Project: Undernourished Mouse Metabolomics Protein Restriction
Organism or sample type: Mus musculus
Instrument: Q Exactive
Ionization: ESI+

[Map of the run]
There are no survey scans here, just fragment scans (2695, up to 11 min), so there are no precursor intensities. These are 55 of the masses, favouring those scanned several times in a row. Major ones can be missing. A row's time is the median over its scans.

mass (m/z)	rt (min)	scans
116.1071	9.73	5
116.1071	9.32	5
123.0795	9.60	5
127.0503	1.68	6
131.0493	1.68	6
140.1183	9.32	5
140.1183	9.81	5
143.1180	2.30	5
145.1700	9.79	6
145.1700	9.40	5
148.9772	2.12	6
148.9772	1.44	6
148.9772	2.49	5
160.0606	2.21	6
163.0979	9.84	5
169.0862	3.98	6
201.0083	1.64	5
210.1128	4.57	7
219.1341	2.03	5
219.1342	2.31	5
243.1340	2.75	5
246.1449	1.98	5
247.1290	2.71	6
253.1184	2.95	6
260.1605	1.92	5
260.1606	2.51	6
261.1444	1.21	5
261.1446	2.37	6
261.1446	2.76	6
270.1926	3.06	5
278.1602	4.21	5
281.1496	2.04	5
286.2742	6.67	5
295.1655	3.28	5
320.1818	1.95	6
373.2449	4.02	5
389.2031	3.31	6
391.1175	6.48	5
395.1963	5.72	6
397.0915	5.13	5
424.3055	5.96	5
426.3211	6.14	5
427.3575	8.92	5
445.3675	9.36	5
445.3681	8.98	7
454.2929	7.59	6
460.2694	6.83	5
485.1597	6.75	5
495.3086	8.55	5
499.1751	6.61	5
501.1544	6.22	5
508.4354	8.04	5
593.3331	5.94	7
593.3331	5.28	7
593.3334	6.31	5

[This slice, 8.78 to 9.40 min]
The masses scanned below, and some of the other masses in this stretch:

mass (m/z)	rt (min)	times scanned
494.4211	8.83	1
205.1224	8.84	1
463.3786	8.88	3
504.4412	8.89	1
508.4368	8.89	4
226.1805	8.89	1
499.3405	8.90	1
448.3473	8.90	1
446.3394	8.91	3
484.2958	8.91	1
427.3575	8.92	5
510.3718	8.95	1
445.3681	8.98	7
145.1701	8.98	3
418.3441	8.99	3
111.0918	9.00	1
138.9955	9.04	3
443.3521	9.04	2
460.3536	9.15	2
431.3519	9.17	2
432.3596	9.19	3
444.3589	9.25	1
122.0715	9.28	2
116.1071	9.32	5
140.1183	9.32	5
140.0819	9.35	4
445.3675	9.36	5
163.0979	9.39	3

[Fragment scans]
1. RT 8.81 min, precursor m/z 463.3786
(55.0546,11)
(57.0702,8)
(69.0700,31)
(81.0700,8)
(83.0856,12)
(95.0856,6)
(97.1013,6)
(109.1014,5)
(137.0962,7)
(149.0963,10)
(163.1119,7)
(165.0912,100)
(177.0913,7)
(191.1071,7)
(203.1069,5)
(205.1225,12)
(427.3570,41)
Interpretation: [M+H]+ of C29H50O4; a weak lead is Cc1c(C)c2c(c(C)c1O)CCC(C)(CCCC(C)CCCC(C)(O)CCCC(C)(C)O)O2 or something close to it. Confidence 0.51. Class: Prenol lipids.
Annotated peaks: 55.0546 C4H7+; 57.0702 C4H9+; 69.0700 C5H9+; 81.0700 C6H9+; 83.0856 C6H11+; 95.0856 C7H11+; 97.1013 C7H13+; 109.1014 C8H13+; 137.0962 C9H13O+; 149.0963 C10H13O+; 163.1119 C11H15O+; 165.0912 C10H13O2+; 177.0913 C11H13O2+; 191.1071 C12H15O2+; 203.1069 C13H15O2+; 205.1225 C13H17O2+; 427.3570 C29H47O2+ (2 H2O lost)
Ranked candidates for C29H50O4 [M+H]+: Cc1c(C)c2c(c(C)c1O)CCC(C)(CCCC(C)CCCC(C)(O)CCCC(C)(C)O)O2 (0.15); Cc1c(C)c2c(c(C)c1O)CCC(C)(CCCC(C)CC(O)CC(C)CCCC(C)(C)O)O2 (0.05); none of these (0.80)

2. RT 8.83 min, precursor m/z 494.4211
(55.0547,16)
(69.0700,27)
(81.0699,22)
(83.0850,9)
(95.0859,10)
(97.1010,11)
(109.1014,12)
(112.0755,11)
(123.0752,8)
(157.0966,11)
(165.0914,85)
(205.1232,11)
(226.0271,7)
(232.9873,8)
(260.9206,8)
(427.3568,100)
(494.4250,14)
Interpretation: C30H56NO4+; most likely C30H52O4 as [M+NH4]+. No structure assigned. Confidence 0.92. Class: Prenol lipids.
Annotated peaks: 55.0547 C4H7+; 69.0700 C5H9+; 81.0699 C6H9+; 83.0850 C6H11+; 95.0859 C7H11+; 97.1010 C7H13+; 109.1014 C8H13+; 165.0914 C10H13O2+; 205.1232 C13H17O2+; 427.3568 C29H47O2+; 494.4250 C30H56NO4+ (precursor)

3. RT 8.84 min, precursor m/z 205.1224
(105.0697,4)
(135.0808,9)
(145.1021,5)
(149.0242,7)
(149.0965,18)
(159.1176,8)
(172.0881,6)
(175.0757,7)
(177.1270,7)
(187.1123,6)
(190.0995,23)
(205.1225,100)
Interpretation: Composition C13H17O2+; not identified further. Confidence 1.00.
Annotated peaks: 105.0697 C8H9+ (C5H8O2 lost); 135.0808 C9H11O+ (C4H6O lost); 149.0965 C10H13O+ (C3H4O lost); 159.1176 C12H15+ (CH2O2 lost); 172.0881 C12H12O+•; 175.0757 C11H11O2+ (C2H6 lost); 177.1270 C12H17O+ (CO lost); 187.1123 C13H15O+ (H2O lost); 190.0995 C12H14O2+•; 205.1225 C13H17O2+ (precursor)

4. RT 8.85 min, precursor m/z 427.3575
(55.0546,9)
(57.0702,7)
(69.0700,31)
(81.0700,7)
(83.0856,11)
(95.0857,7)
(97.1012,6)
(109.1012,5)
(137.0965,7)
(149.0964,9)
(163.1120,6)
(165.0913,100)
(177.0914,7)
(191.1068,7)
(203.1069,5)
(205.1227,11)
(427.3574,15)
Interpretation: Appears at about the same time as scan 1, and together they fit one molecule, C29H50O4, as [M+H]+ there and [M+H-2H2O]+ here. So this ion is probably C29H47O2+.
Annotated peaks: 55.0546 C4H7+; 57.0702 C4H9+; 69.0700 C5H9+; 81.0700 C6H9+; 83.0856 C6H11+; 95.0857 C7H11+; 97.1012 C7H13+; 109.1012 C8H13+; 137.0965 C9H13O+; 149.0964 C10H13O+; 163.1120 C11H15O+; 165.0913 C10H13O2+; 177.0914 C11H13O2+; 191.1068 C12H15O2+; 203.1069 C13H15O2+; 205.1227 C13H17O2+; 427.3574 C29H47O2+ (precursor)

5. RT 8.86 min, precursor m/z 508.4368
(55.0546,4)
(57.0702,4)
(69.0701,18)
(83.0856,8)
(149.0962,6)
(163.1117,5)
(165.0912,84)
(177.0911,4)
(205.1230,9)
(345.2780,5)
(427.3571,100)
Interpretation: Composition C31H58NO4+; not identified further. Confidence 1.00. Class: Prenol lipids.
Annotated peaks: 55.0546 C4H7+; 57.0702 C4H9+; 69.0701 C5H9+; 83.0856 C6H11+; 149.0962 C10H13O+; 163.1117 C11H15O+; 165.0912 C10H13O2+; 177.0911 C11H13O2+; 205.1230 C13H17O2+; 427.3571 C29H47O2+

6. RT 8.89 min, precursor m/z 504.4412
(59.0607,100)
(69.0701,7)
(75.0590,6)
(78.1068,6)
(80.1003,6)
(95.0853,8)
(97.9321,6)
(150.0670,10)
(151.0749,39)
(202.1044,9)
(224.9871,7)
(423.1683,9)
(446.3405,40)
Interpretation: By mass alone: 95.0853 C7H11+, 69.0701 C5H9+, 59.0607 C2H7N2+.

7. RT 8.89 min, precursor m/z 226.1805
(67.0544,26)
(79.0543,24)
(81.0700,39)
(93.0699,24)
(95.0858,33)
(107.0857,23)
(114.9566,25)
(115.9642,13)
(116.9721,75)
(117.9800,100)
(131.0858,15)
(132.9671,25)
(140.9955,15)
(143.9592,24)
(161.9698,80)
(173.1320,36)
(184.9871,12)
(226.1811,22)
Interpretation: Composition C13H24NO2+; not identified further. This scan alone may not settle the call. Much of the strong signal is not assigned to this ion.

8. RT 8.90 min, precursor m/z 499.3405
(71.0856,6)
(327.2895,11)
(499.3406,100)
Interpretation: C29H48NaO5+; most likely C29H48O5 as [M+Na]+. No structure assigned. Confidence 0.76. Class: Prenol lipids. Another ion of the same compound would help confirm this.
Annotated peaks: 71.0856 C5H11+; 327.2895 C20H39O3+ (C9H9NaO2 lost); 499.3406 C29H48NaO5+ (precursor)

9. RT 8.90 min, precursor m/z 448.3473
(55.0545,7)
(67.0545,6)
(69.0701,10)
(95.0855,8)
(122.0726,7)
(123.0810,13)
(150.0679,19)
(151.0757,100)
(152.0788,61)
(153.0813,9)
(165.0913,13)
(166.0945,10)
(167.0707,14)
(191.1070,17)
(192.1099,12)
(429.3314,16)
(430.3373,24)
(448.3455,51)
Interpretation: Losses from the precursor: H2O to 430.3373. By mass alone: 167.0707 C9H11O3+, 151.0757 C9H11O2+, 123.0810 C8H11O+, 95.0855 C7H11+, 69.0701 C5H9+, 67.0545 C5H7+, 55.0545 C4H7+.

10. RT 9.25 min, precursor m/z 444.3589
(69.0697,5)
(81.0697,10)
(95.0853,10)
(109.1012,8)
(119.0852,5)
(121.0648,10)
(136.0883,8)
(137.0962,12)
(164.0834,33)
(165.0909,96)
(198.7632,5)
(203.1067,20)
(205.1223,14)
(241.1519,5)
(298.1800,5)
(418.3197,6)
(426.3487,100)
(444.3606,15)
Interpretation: Formula only (level 4): C27H45N3O2, [M+H]+.
Annotated peaks: 69.0697 C5H9+; 81.0697 C6H9+; 95.0853 C7H11+; 109.1012 C8H13+; 119.0852 C9H11+; 121.0648 C8H9O+; 137.0962 C9H13O+; 164.0834 C10H12O2+•; 165.0909 C10H13O2+; 203.1067 C13H15O2+; 205.1223 C13H17O2+; 426.3487 C27H44N3O+ (H2O lost); 444.3606 C27H46N3O2+ (precursor)

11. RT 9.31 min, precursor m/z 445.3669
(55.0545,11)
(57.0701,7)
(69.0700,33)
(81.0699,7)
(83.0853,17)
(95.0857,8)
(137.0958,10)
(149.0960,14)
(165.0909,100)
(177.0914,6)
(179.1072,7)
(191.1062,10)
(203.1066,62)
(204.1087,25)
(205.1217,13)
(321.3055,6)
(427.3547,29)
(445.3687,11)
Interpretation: Composition C29H49O3+; not identified further. Confidence 0.92. Class: Prenol lipids.
Annotated peaks: 55.0545 C4H7+; 57.0701 C4H9+; 69.0700 C5H9+; 81.0699 C6H9+; 83.0853 C6H11+; 95.0857 C7H11+; 137.0958 C9H13O+; 149.0960 C10H13O+; 165.0909 C10H13O2+; 177.0914 C11H13O2+; 179.1072 C11H15O2+; 191.1062 C12H15O2+; 203.1066 C13H15O2+; 205.1217 C13H17O2+; 427.3547 C29H47O2+ (H2O lost); 445.3687 C29H49O3+ (precursor)

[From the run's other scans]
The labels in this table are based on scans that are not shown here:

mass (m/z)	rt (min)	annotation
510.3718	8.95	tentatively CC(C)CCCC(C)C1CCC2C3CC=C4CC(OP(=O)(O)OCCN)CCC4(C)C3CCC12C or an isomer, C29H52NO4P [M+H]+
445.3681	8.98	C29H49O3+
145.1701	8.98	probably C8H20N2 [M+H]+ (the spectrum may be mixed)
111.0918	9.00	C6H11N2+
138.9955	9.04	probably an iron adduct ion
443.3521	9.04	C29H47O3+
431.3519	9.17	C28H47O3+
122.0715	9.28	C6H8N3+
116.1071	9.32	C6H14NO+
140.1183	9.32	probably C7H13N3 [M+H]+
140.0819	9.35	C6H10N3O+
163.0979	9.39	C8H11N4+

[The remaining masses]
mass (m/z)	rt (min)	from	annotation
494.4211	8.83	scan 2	probably C30H52O4 [M+NH4]+
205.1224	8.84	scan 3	C13H17O2+
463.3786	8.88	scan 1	tentatively Cc1c(C)c2c(c(C)c1O)CCC(C)(CCCC(C)CCCC(C)(O)CCCC(C)(C)O)O2 or an isomer, C29H50O4 [M+H]+
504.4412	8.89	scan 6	unlabelled
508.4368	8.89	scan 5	C31H58NO4+
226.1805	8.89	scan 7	probably C13H24NO2+ (the spectrum may be mixed)
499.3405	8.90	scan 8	probably C29H48O5 [M+Na]+
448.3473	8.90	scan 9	unlabelled
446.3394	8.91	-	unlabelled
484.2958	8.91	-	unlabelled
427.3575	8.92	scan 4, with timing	probably [M+H-2H2O]+ of the molecule that gives 463.3786 (C29H50O4)
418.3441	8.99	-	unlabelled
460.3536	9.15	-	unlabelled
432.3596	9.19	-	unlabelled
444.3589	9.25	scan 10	probably C27H45N3O2 [M+H]+
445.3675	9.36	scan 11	C29H49O3+

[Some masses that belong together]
- At 8.88 min, 2 masses probably come from one molecule, tentatively Cc1c(C)c2c(c(C)c1O)CCC(C)(CCCC(C)CCCC(C)(O)CCCC(C)(C)O)O2 or an isomer (C29H50O4): 463.3786 [M+H]+ and 427.3575 [M+H-2H2O]+.